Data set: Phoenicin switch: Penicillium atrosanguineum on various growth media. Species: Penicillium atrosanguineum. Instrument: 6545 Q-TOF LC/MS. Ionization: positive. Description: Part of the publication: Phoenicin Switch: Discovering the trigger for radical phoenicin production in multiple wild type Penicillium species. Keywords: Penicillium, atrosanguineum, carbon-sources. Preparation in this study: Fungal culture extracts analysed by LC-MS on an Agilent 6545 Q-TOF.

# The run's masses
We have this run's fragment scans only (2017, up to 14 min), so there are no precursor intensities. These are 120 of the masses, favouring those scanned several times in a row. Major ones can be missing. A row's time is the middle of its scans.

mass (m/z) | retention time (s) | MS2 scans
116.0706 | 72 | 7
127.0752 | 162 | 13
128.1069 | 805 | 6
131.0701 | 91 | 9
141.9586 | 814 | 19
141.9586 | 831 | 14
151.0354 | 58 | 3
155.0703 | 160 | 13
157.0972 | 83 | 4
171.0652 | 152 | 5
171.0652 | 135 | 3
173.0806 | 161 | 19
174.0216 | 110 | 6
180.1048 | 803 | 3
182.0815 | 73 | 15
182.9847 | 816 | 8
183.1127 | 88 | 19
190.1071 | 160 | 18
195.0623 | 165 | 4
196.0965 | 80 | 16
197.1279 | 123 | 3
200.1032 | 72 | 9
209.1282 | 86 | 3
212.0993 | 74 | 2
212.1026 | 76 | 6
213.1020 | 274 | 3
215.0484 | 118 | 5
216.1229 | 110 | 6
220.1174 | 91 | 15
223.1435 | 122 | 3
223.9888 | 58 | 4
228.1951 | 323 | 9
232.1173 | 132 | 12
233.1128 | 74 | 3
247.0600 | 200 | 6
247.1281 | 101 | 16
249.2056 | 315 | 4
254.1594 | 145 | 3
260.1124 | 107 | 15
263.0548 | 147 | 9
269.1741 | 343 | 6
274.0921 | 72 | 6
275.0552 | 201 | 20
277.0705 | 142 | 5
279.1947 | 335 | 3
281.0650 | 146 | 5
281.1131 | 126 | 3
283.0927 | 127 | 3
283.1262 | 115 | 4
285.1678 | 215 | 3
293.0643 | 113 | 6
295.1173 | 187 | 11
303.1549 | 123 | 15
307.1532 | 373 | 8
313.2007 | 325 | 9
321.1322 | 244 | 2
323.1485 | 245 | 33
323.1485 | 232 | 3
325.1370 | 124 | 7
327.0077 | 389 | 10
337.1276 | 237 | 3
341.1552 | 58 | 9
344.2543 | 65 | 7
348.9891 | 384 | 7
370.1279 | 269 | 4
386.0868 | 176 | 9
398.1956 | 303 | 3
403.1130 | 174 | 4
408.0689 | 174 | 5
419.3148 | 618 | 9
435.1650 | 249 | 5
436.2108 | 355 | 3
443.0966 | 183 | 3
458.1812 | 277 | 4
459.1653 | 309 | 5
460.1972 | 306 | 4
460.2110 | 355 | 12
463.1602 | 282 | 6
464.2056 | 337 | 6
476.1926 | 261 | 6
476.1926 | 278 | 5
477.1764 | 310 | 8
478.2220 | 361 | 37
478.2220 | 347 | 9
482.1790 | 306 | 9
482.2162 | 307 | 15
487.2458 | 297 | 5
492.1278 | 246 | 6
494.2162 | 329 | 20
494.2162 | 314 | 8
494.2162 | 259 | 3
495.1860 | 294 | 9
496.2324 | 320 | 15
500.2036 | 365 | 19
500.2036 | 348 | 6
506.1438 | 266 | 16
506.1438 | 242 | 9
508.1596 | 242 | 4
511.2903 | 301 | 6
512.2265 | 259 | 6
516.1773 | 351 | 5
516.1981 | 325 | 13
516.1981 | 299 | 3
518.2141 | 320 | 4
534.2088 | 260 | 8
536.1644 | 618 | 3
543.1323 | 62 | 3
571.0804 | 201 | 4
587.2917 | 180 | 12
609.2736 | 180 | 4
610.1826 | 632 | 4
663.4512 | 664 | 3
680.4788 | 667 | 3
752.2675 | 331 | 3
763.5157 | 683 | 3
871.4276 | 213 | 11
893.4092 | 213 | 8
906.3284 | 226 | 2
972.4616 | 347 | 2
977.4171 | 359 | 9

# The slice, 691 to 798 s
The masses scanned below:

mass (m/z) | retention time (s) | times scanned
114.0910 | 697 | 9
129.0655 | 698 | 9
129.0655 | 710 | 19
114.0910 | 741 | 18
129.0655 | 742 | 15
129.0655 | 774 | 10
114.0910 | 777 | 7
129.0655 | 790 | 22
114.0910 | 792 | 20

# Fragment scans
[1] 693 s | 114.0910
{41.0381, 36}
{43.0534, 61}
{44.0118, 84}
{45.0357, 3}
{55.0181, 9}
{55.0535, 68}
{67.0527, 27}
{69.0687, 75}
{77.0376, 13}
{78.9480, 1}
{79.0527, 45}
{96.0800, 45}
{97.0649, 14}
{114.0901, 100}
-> Neutral formula C6H11NO ([M+H]+); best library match Caprolactam, SMILES O=C1CCCCCN1. The isomer Cyclohexanone oxime (ON=C1CCCCC1) fits about as well. Compound class: Lactams.
Peaks:
  41.0381 C3H5+ (C3H7NO lost)
  43.0534 C3H7+ (C3H5NO lost)
  55.0181 C3H3O+ (C3H9N lost)
  55.0535 C4H7+ (C2H5NO lost)
  69.0687 C5H9+ (CH3NO lost)
  96.0800 C6H10N+ (H2O lost)
  97.0649 C6H9O+ (NH3 lost)
  114.0901 C6H12NO+ (precursor)

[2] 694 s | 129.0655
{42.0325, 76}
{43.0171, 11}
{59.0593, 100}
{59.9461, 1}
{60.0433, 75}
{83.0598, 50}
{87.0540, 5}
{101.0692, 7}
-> Composition C5H9N2O2+; not identified further.
Peaks:
  43.0171 C2H3O+ (C3H6N2O lost)
  59.0593 C2H7N2+ (C3H2O2 lost)
  60.0433 C2H6NO+ (C3H3NO lost)
  83.0598 C4H7N2+ (CH2O2 lost)

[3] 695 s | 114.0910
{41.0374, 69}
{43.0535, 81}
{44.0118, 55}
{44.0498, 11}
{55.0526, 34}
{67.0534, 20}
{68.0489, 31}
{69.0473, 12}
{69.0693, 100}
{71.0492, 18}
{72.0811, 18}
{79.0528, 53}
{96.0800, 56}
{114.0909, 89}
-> Caprolactam, OC1=NCCCCC1; C6H11NO, [M+H]+. No standard was run. Class: Lactams.
Candidates for C6H11NO [M+H]+, with the chance of each:
  Caprolactam, OC1=NCCCCC1, p=92%
  Cyclohexanone oxime, ON=C1CCCCC1, p=3%
  other, p=5%
Peaks:
  43.0535 C3H7+ (C3H5NO lost)
  44.0498 C2H6N+ (C4H6O lost)
  67.0534 C5H7+ (CH5NO lost)
  68.0489 C4H6N+ (C2H6O lost)
  69.0693 C5H9+ (CH3NO lost)
  71.0492 C4H7O+ (C2H5N lost)
  72.0811 C4H10N+ (C2H2O lost)
  96.0800 C6H10N+ (H2O lost)
  114.0909 C6H12NO+ (precursor)

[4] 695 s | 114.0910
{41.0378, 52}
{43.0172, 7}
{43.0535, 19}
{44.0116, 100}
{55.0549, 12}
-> [M+H]+ of Caprolactam (C6H11NO); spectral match. O=C1CCCCCN1 The spectrum does not separate it from Cyclohexanone oxime (ON=C1CCCCC1). (Organoheterocyclic compounds / Lactams).
Peaks:
  41.0378 C3H5+ (C3H7NO lost)
  43.0172 C2H3O+ (C4H9N lost)
  43.0535 C3H7+ (C3H5NO lost)
  55.0549 C4H7+ (C2H5NO lost)

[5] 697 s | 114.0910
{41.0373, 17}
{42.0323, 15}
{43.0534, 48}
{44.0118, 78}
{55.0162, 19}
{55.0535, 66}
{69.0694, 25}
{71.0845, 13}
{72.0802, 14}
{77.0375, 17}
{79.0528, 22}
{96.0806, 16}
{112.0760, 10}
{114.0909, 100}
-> [M+H]+, C6H11NO, C1CCCCC(=O)N1, Caprolactam [level 2] The spectrum does not separate it from Cyclohexanone oxime (ON=C1CCCCC1). Compound class: Organoheterocyclic compounds / Lactams.
Peaks:
  43.0534 C3H7+ (C3H5NO lost)
  55.0535 C4H7+ (C2H5NO lost)
  69.0694 C5H9+ (CH3NO lost)
  72.0802 C4H10N+ (C2H2O lost)
  96.0806 C6H10N+ (H2O lost)
  114.0909 C6H12NO+ (precursor)

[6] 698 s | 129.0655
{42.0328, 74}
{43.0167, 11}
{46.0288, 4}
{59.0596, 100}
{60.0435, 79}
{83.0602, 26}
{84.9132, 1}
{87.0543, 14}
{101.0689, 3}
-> Composition C5H9N2O2+; not identified further.
Peaks:
  42.0328 C2H4N+ (C3H5NO2 lost)
  43.0167 C2H3O+ (C3H6N2O lost)
  46.0288 CH4NO+ (C4H5NO lost)
  59.0596 C2H7N2+ (C3H2O2 lost)
  60.0435 C2H6NO+ (C3H3NO lost)
  83.0602 C4H7N2+ (CH2O2 lost)
  87.0543 C3H7N2O+ (C2H2O lost)

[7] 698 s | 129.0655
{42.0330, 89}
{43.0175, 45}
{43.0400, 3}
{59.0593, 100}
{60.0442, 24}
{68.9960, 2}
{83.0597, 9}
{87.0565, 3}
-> Composition C5H9N2O2+; not identified further.
Peaks:
  42.0330 C2H4N+ (C3H5NO2 lost)
  43.0175 C2H3O+ (C3H6N2O lost)
  59.0593 C2H7N2+ (C3H2O2 lost)
  60.0442 C2H6NO+ (C3H3NO lost)
  83.0597 C4H7N2+ (CH2O2 lost)

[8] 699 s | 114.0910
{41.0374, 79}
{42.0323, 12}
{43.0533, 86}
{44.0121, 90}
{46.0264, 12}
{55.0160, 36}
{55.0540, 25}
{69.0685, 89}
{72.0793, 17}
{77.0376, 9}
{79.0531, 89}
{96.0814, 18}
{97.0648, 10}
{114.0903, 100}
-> [M+H]+ of Caprolactam (C6H11NO); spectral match. O=C1CCCCCN1 The spectrum does not separate it from Cyclohexanone oxime (ON=C1CCCCC1). (Organoheterocyclic compounds / Lactams).
Peaks:
  43.0533 C3H7+ (C3H5NO lost)
  44.0121 CH2NO+ (C5H10 lost)
  55.0540 C4H7+ (C2H5NO lost)
  79.0531 C6H7+ (H2O + NH3 lost)
  96.0814 C6H10N+ (H2O lost)
  97.0648 C6H9O+ (NH3 lost)
  114.0903 C6H12NO+ (precursor)

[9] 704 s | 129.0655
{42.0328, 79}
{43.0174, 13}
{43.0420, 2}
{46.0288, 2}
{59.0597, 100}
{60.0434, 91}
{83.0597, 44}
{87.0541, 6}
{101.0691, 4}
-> Composition C5H9N2O2+; not identified further.
Peaks:
  42.0328 C2H4N+ (C3H5NO2 lost)
  43.0174 C2H3O+ (C3H6N2O lost)
  59.0597 C2H7N2+ (C3H2O2 lost)
  60.0434 C2H6NO+ (C3H3NO lost)
  83.0597 C4H7N2+ (CH2O2 lost)
  87.0541 C3H7N2O+ (C2H2O lost)

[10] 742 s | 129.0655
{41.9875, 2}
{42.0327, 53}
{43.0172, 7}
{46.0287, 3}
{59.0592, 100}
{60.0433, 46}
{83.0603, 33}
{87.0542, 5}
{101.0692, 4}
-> Composition C5H9N2O2+; not identified further.
Peaks:
  42.0327 C2H4N+ (C3H5NO2 lost)
  43.0172 C2H3O+ (C3H6N2O lost)
  59.0592 C2H7N2+ (C3H2O2 lost)
  60.0433 C2H6NO+ (C3H3NO lost)
  83.0603 C4H7N2+ (CH2O2 lost)
  87.0542 C3H7N2O+ (C2H2O lost)

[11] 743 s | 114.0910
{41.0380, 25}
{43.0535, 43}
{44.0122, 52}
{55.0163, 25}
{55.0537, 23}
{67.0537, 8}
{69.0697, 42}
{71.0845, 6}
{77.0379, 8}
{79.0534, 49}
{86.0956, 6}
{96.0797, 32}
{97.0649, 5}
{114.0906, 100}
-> Neutral formula C6H11NO ([M+H]+); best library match Caprolactam, SMILES C1CCCC(=O)NC1. Ambiguous: Cyclohexanone oxime (ON=C1CCCCC1) fits too. (Lactams).
Peaks:
  41.0380 C3H5+ (C3H7NO lost)
  43.0535 C3H7+ (C3H5NO lost)
  44.0122 CH2NO+ (C5H10 lost)
  55.0537 C4H7+ (C2H5NO lost)
  67.0537 C5H7+ (CH5NO lost)
  69.0697 C5H9+ (CH3NO lost)
  79.0534 C6H7+ (H2O + NH3 lost)
  86.0956 C5H12N+ (CO lost)
  96.0797 C6H10N+ (H2O lost)
  97.0649 C6H9O+ (NH3 lost)
  114.0906 C6H12NO+ (precursor)

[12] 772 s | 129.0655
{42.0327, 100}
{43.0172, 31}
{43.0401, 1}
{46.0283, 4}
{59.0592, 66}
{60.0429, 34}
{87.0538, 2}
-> Composition C5H9N2O2+; not identified further.
Peaks:
  42.0327 C2H4N+ (C3H5NO2 lost)
  43.0172 C2H3O+ (C3H6N2O lost)
  46.0283 CH4NO+ (C4H5NO lost)
  59.0592 C2H7N2+ (C3H2O2 lost)

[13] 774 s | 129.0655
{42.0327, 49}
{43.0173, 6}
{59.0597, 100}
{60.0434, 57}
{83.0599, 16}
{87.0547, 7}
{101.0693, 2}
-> Composition C5H9N2O2+; not identified further.
Peaks:
  42.0327 C2H4N+ (C3H5NO2 lost)
  43.0173 C2H3O+ (C3H6N2O lost)
  59.0597 C2H7N2+ (C3H2O2 lost)
  60.0434 C2H6NO+ (C3H3NO lost)
  83.0599 C4H7N2+ (CH2O2 lost)
  87.0547 C3H7N2O+ (C2H2O lost)

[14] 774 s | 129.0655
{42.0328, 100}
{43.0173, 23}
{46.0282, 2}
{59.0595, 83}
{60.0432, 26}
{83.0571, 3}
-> Composition C5H9N2O2+; not identified further.
Peaks:
  42.0328 C2H4N+ (C3H5NO2 lost)
  43.0173 C2H3O+ (C3H6N2O lost)
  59.0595 C2H7N2+ (C3H2O2 lost)

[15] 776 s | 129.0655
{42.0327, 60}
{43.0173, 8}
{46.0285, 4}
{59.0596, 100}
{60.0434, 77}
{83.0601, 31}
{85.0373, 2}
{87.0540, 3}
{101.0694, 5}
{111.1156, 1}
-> Composition C5H9N2O2+; not identified further.
Peaks:
  42.0327 C2H4N+ (C3H5NO2 lost)
  43.0173 C2H3O+ (C3H6N2O lost)
  59.0596 C2H7N2+ (C3H2O2 lost)
  60.0434 C2H6NO+ (C3H3NO lost)
  83.0601 C4H7N2+ (CH2O2 lost)

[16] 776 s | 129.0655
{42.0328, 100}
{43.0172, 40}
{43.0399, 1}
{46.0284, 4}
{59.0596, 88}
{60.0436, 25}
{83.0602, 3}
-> Composition C5H9N2O2+; not identified further.
Peaks:
  42.0328 C2H4N+ (C3H5NO2 lost)
  43.0172 C2H3O+ (C3H6N2O lost)
  46.0284 CH4NO+ (C4H5NO lost)
  59.0596 C2H7N2+ (C3H2O2 lost)
  60.0436 C2H6NO+ (C3H3NO lost)

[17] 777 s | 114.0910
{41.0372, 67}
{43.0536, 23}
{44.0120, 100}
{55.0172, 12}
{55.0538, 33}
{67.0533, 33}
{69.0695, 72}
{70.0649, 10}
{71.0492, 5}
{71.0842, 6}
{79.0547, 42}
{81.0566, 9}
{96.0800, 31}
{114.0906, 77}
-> Caprolactam, OC1=NCCCCC1; C6H11NO, [M+H]+. No standard was run. Class: Lactams.
Candidates for C6H11NO [M+H]+, with the chance of each:
  Caprolactam, OC1=NCCCCC1, p=94%
  Cyclohexanone oxime, ON=C1CCCCC1, p=3%
  other, p=3%
Peaks:
  43.0536 C3H7+ (C3H5NO lost)
  44.0120 CH2NO+ (C5H10 lost)
  55.0172 C3H3O+ (C3H9N lost)
  55.0538 C4H7+ (C2H5NO lost)
  67.0533 C5H7+ (CH5NO lost)
  69.0695 C5H9+ (CH3NO lost)
  70.0649 C4H8N+ (C2H4O lost)
  71.0492 C4H7O+ (C2H5N lost)
  79.0547 C6H7+ (H2O + NH3 lost)
  96.0800 C6H10N+ (H2O lost)
  114.0906 C6H12NO+ (precursor)

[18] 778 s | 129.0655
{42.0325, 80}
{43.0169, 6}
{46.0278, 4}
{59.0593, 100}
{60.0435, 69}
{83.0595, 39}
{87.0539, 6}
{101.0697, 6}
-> Composition C5H9N2O2+; not identified further.
Peaks:
  43.0169 C2H3O+ (C3H6N2O lost)
  59.0593 C2H7N2+ (C3H2O2 lost)
  60.0435 C2H6NO+ (C3H3NO lost)
  83.0595 C4H7N2+ (CH2O2 lost)

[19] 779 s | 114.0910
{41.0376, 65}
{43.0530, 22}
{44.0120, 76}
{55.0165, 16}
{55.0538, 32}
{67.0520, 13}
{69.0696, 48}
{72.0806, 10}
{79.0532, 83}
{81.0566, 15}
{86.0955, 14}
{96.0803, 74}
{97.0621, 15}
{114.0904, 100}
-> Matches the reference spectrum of Caprolactam. Formula C6H11NO, ion [M+H]+, structure C1(=O)CCCCCN1. Ambiguous: Cyclohexanone oxime (ON=C1CCCCC1) fits too. Compound class: Lactams.
Peaks:
  41.0376 C3H5+ (C3H7NO lost)
  44.0120 CH2NO+ (C5H10 lost)
  55.0538 C4H7+ (C2H5NO lost)
  69.0696 C5H9+ (CH3NO lost)
  72.0806 C4H10N+ (C2H2O lost)
  79.0532 C6H7+ (H2O + NH3 lost)
  86.0955 C5H12N+ (CO lost)
  96.0803 C6H10N+ (H2O lost)
  114.0904 C6H12NO+ (precursor)

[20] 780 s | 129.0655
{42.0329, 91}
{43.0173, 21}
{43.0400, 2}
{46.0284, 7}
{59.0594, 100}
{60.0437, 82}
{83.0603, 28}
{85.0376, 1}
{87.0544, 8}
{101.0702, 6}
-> Composition C5H9N2O2+; not identified further.
Peaks:
  42.0329 C2H4N+ (C3H5NO2 lost)
  43.0173 C2H3O+ (C3H6N2O lost)
  46.0284 CH4NO+ (C4H5NO lost)
  59.0594 C2H7N2+ (C3H2O2 lost)
  60.0437 C2H6NO+ (C3H3NO lost)
  83.0603 C4H7N2+ (CH2O2 lost)
  87.0544 C3H7N2O+ (C2H2O lost)
  101.0702 C4H9N2O+ (CO lost)

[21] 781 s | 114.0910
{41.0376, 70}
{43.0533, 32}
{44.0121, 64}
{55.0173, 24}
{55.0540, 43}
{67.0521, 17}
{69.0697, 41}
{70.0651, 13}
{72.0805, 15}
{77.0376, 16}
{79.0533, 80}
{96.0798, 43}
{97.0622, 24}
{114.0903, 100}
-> Caprolactam, OC1=NCCCCC1; C6H11NO, [M+H]+. No standard was run. Class: Lactams.
Candidates for C6H11NO [M+H]+, with the chance of each:
  Caprolactam, OC1=NCCCCC1, p=94%
  Cyclohexanone oxime, ON=C1CCCCC1, p=3%
  other, p=3%
Peaks:
  41.0376 C3H5+ (C3H7NO lost)
  43.0533 C3H7+ (C3H5NO lost)
  44.0121 CH2NO+ (C5H10 lost)
  55.0173 C3H3O+ (C3H9N lost)
  55.0540 C4H7+ (C2H5NO lost)
  69.0697 C5H9+ (CH3NO lost)
  70.0651 C4H8N+ (C2H4O lost)
  72.0805 C4H10N+ (C2H2O lost)
  79.0533 C6H7+ (H2O + NH3 lost)
  96.0798 C6H10N+ (H2O lost)
  114.0903 C6H12NO+ (precursor)

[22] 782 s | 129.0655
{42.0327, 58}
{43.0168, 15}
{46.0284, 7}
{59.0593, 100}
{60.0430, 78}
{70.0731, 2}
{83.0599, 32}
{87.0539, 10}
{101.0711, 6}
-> Composition C5H9N2O2+; not identified further.
Peaks:
  42.0327 C2H4N+ (C3H5NO2 lost)
  43.0168 C2H3O+ (C3H6N2O lost)
  46.0284 CH4NO+ (C4H5NO lost)
  59.0593 C2H7N2+ (C3H2O2 lost)
  83.0599 C4H7N2+ (CH2O2 lost)
  101.0711 C4H9N2O+ (CO lost)

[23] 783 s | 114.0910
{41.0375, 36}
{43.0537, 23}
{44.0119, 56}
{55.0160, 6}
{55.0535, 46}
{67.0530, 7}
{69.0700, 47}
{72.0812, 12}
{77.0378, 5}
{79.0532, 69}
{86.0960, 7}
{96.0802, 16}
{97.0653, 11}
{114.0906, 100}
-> Caprolactam, OC1=NCCCCC1; C6H11NO, [M+H]+. No standard was run. Class: Lactams.
Candidates for C6H11NO [M+H]+, with the chance of each:
  Caprolactam, OC1=NCCCCC1, p=94%
  Cyclohexanone oxime, ON=C1CCCCC1, p=3%
  other, p=3%
Peaks:
  41.0375 C3H5+ (C3H7NO lost)
  43.0537 C3H7+ (C3H5NO lost)
  55.0535 C4H7+ (C2H5NO lost)
  69.0700 C5H9+ (CH3NO lost)
  72.0812 C4H10N+ (C2H2O lost)
  79.0532 C6H7+ (H2O + NH3 lost)
  86.0960 C5H12N+ (CO lost)
  96.0802 C6H10N+ (H2O lost)
  97.0653 C6H9O+ (NH3 lost)
  114.0906 C6H12NO+ (precursor)

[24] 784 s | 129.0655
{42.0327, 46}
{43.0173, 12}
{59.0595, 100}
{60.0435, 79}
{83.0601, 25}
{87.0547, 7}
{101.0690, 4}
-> Composition C5H9N2O2+; not identified further.
Peaks:
  42.0327 C2H4N+ (C3H5NO2 lost)
  43.0173 C2H3O+ (C3H6N2O lost)
  59.0595 C2H7N2+ (C3H2O2 lost)
  60.0435 C2H6NO+ (C3H3NO lost)
  83.0601 C4H7N2+ (CH2O2 lost)
  87.0547 C3H7N2O+ (C2H2O lost)

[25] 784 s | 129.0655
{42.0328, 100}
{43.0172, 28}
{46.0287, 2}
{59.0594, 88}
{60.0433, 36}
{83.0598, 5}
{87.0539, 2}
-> Composition C5H9N2O2+; not identified further.
Peaks:
  42.0328 C2H4N+ (C3H5NO2 lost)
  43.0172 C2H3O+ (C3H6N2O lost)
  59.0594 C2H7N2+ (C3H2O2 lost)
  60.0433 C2H6NO+ (C3H3NO lost)
  83.0598 C4H7N2+ (CH2O2 lost)

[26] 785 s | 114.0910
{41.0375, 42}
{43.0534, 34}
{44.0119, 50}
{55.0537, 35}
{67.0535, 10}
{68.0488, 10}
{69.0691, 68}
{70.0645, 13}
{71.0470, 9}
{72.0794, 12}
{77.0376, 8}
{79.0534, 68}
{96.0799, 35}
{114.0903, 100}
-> Caprolactam, OC1=NCCCCC1; C6H11NO, [M+H]+. No standard was run. Class: Lactams.
Candidates for C6H11NO [M+H]+, with the chance of each:
  Caprolactam, OC1=NCCCCC1, p=94%
  Cyclohexanone oxime, ON=C1CCCCC1, p=3%
  other, p=3%
Peaks:
  41.0375 C3H5+ (C3H7NO lost)
  43.0534 C3H7+ (C3H5NO lost)
  55.0537 C4H7+ (C2H5NO lost)
  67.0535 C5H7+ (CH5NO lost)
  68.0488 C4H6N+ (C2H6O lost)
  69.0691 C5H9+ (CH3NO lost)
  70.0645 C4H8N+ (C2H4O lost)
  79.0534 C6H7+ (H2O + NH3 lost)
  96.0799 C6H10N+ (H2O lost)
  114.0903 C6H12NO+ (precursor)

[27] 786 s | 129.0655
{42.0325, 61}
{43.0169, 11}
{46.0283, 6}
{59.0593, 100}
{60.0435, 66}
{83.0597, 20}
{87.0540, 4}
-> Composition C5H9N2O2+; not identified further.
Peaks:
  43.0169 C2H3O+ (C3H6N2O lost)
  46.0283 CH4NO+ (C4H5NO lost)
  59.0593 C2H7N2+ (C3H2O2 lost)
  60.0435 C2H6NO+ (C3H3NO lost)
  83.0597 C4H7N2+ (CH2O2 lost)

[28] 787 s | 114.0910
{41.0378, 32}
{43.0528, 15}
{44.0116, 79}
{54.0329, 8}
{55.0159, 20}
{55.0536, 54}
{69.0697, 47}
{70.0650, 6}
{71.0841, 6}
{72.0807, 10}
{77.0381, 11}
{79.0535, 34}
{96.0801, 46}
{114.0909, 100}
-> [M+H]+ of Caprolactam (C6H11NO); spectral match. O=C1CCCCCN1 The isomer Cyclohexanone oxime (ON=C1CCCCC1) fits about as well. Belongs to Organoheterocyclic compounds / Lactams.
Peaks:
  41.0378 C3H5+ (C3H7NO lost)
  54.0329 C3H4N+ (C3H8O lost)
  55.0536 C4H7+ (C2H5NO lost)
  69.0697 C5H9+ (CH3NO lost)
  72.0807 C4H10N+ (C2H2O lost)
  79.0535 C6H7+ (H2O + NH3 lost)
  96.0801 C6H10N+ (H2O lost)
  114.0909 C6H12NO+ (precursor)

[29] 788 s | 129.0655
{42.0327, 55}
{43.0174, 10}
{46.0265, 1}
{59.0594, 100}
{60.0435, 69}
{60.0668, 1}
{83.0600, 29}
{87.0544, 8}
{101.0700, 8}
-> Composition C5H9N2O2+; not identified further.
Peaks:
  42.0327 C2H4N+ (C3H5NO2 lost)
  43.0174 C2H3O+ (C3H6N2O lost)
  59.0594 C2H7N2+ (C3H2O2 lost)
  60.0435 C2H6NO+ (C3H3NO lost)
  83.0600 C4H7N2+ (CH2O2 lost)
  87.0544 C3H7N2O+ (C2H2O lost)
  101.0700 C4H9N2O+ (CO lost)

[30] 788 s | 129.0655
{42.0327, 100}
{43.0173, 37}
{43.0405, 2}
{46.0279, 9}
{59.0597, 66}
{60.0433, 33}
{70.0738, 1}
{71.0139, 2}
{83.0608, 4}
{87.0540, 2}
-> Composition C5H9N2O2+; not identified further.
Peaks:
  42.0327 C2H4N+ (C3H5NO2 lost)
  43.0173 C2H3O+ (C3H6N2O lost)
  46.0279 CH4NO+ (C4H5NO lost)
  59.0597 C2H7N2+ (C3H2O2 lost)
  60.0433 C2H6NO+ (C3H3NO lost)

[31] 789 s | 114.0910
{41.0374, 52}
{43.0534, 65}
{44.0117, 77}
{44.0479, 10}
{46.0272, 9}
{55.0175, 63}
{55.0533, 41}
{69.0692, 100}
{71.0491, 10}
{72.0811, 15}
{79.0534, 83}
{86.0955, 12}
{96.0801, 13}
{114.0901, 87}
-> Caprolactam, OC1=NCCCCC1; C6H11NO, [M+H]+. No standard was run. Class: Lactams.
Candidates for C6H11NO [M+H]+, with the chance of each:
  Caprolactam, OC1=NCCCCC1, p=93%
  Cyclohexanone oxime, ON=C1CCCCC1, p=3%
  other, p=4%
Peaks:
  43.0534 C3H7+ (C3H5NO lost)
  55.0175 C3H3O+ (C3H9N lost)
  55.0533 C4H7+ (C2H5NO lost)
  69.0692 C5H9+ (CH3NO lost)
  71.0491 C4H7O+ (C2H5N lost)
  72.0811 C4H10N+ (C2H2O lost)
  79.0534 C6H7+ (H2O + NH3 lost)
  86.0955 C5H12N+ (CO lost)
  96.0801 C6H10N+ (H2O lost)
  114.0901 C6H12NO+ (precursor)

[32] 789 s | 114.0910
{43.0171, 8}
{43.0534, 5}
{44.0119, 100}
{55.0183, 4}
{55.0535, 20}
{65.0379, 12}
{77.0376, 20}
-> Formula C6H11NO, ion [M+H]+. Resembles Caprolactam (O=C1CCCCCN1) but not peak for peak; possibly an isomer. Ambiguous: Cyclohexanone oxime (ON=C1CCCCC1) fits too. Belongs to Organoheterocyclic compounds / Lactams.
Peaks:
  43.0171 C2H3O+ (C4H9N lost)
  43.0534 C3H7+ (C3H5NO lost)
  44.0119 CH2NO+ (C5H10 lost)
  55.0183 C3H3O+ (C3H9N lost)
  55.0535 C4H7+ (C2H5NO lost)

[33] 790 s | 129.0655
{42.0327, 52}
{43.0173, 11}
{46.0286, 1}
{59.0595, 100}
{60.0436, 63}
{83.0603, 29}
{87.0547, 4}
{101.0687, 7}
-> Composition C5H9N2O2+; not identified further.
Peaks:
  42.0327 C2H4N+ (C3H5NO2 lost)
  43.0173 C2H3O+ (C3H6N2O lost)
  59.0595 C2H7N2+ (C3H2O2 lost)
  60.0436 C2H6NO+ (C3H3NO lost)
  83.0603 C4H7N2+ (CH2O2 lost)
  87.0547 C3H7N2O+ (C2H2O lost)

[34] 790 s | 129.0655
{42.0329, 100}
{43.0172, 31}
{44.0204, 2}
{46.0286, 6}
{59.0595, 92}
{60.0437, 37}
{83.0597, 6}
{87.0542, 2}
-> Composition C5H9N2O2+; not identified further.
Peaks:
  42.0329 C2H4N+ (C3H5NO2 lost)
  43.0172 C2H3O+ (C3H6N2O lost)
  46.0286 CH4NO+ (C4H5NO lost)
  59.0595 C2H7N2+ (C3H2O2 lost)
  60.0437 C2H6NO+ (C3H3NO lost)
  83.0597 C4H7N2+ (CH2O2 lost)

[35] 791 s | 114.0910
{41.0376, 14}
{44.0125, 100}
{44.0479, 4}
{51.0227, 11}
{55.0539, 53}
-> Caprolactam, OC1=NCCCCC1 or a close isomer (C6H11NO, [M+H]+).
Candidates for C6H11NO [M+H]+, with the chance of each:
  Caprolactam, OC1=NCCCCC1, p=42%
  other, p=58%
Peaks:
  41.0376 C3H5+ (C3H7NO lost)
  44.0125 CH2NO+ (C5H10 lost)
  51.0227 C4H3+
  55.0539 C4H7+ (C2H5NO lost)

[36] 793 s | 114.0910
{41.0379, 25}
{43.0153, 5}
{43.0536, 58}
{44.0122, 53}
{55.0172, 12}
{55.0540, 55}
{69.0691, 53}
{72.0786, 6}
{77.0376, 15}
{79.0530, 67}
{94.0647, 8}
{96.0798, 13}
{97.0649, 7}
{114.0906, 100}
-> Caprolactam, OC1=NCCCCC1; C6H11NO, [M+H]+. No standard was run. Class: Lactams.
Candidates for C6H11NO [M+H]+, with the chance of each:
  Caprolactam, OC1=NCCCCC1, p=94%
  Cyclohexanone oxime, ON=C1CCCCC1, p=3%
  other, p=3%
Peaks:
  41.0379 C3H5+ (C3H7NO lost)
  43.0536 C3H7+ (C3H5NO lost)
  44.0122 CH2NO+ (C5H10 lost)
  55.0172 C3H3O+ (C3H9N lost)
  55.0540 C4H7+ (C2H5NO lost)
  69.0691 C5H9+ (CH3NO lost)
  79.0530 C6H7+ (H2O + NH3 lost)
  96.0798 C6H10N+ (H2O lost)
  97.0649 C6H9O+ (NH3 lost)
  114.0906 C6H12NO+ (precursor)

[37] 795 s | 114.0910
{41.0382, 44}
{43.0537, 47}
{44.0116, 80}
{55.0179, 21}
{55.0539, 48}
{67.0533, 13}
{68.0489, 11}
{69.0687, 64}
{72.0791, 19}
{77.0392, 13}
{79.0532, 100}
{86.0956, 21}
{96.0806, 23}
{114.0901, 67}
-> Caprolactam, OC1=NCCCCC1; C6H11NO, [M+H]+. No standard was run. Class: Lactams.
Candidates for C6H11NO [M+H]+, with the chance of each:
  Caprolactam, OC1=NCCCCC1, p=94%
  Cyclohexanone oxime, ON=C1CCCCC1, p=3%
  other, p=3%
Peaks:
  41.0382 C3H5+ (C3H7NO lost)
  43.0537 C3H7+ (C3H5NO lost)
  55.0179 C3H3O+ (C3H9N lost)
  55.0539 C4H7+ (C2H5NO lost)
  67.0533 C5H7+ (CH5NO lost)
  68.0489 C4H6N+ (C2H6O lost)
  69.0687 C5H9+ (CH3NO lost)
  79.0532 C6H7+ (H2O + NH3 lost)
  86.0956 C5H12N+ (CO lost)
  96.0806 C6H10N+ (H2O lost)
  114.0901 C6H12NO+ (precursor)

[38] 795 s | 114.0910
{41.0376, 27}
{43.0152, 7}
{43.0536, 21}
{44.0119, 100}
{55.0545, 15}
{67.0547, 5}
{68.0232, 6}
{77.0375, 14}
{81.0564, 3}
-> [M+H]+ of Caprolactam (C6H11NO); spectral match. O=C1CCCCCN1 The spectrum does not separate it from Cyclohexanone oxime (ON=C1CCCCC1). (Lactams).
Peaks:
  41.0376 C3H5+ (C3H7NO lost)
  43.0536 C3H7+ (C3H5NO lost)
  55.0545 C4H7+ (C2H5NO lost)

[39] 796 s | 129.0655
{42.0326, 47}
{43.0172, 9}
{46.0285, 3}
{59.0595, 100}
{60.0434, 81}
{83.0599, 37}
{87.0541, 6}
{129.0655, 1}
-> Composition C5H9N2O2+; not identified further.
Peaks:
  43.0172 C2H3O+ (C3H6N2O lost)
  59.0595 C2H7N2+ (C3H2O2 lost)
  60.0434 C2H6NO+ (C3H3NO lost)
  83.0599 C4H7N2+ (CH2O2 lost)
  87.0541 C3H7N2O+ (C2H2O lost)
  129.0655 C5H9N2O2+ (precursor)

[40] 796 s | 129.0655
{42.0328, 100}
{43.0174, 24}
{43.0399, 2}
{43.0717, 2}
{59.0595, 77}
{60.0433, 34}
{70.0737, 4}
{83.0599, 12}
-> Composition C5H9N2O2+; not identified further.
Peaks:
  42.0328 C2H4N+ (C3H5NO2 lost)
  43.0174 C2H3O+ (C3H6N2O lost)
  59.0595 C2H7N2+ (C3H2O2 lost)
  60.0433 C2H6NO+ (C3H3NO lost)
  83.0599 C4H7N2+ (CH2O2 lost)

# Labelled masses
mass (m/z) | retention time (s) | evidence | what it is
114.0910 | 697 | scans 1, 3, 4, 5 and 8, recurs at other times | putatively Caprolactam or an isomer, C6H11NO [M+H]+, usually a lab contaminant (perhaps background, or a peak's tail)
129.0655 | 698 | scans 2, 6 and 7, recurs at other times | C5H9N2O2+ (perhaps background, or a peak's tail)
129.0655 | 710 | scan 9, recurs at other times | C5H9N2O2+ (perhaps background, or a peak's tail)
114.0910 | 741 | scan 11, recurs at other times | putatively Caprolactam or an isomer, C6H11NO [M+H]+, usually a lab contaminant (perhaps background, or a peak's tail)
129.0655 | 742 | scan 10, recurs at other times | C5H9N2O2+ (perhaps background, or a peak's tail)
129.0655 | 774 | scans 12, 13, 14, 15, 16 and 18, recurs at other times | C5H9N2O2+ (perhaps background, or a peak's tail)
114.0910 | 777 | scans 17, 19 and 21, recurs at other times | Caprolactam, C6H11NO [M+H]+, usually a lab contaminant (perhaps background, or a peak's tail)
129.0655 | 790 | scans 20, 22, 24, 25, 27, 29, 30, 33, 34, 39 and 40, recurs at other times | C5H9N2O2+ (perhaps background, or a peak's tail)
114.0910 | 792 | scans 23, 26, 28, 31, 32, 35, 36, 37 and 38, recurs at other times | Caprolactam, C6H11NO [M+H]+, usually a lab contaminant (perhaps background, or a peak's tail)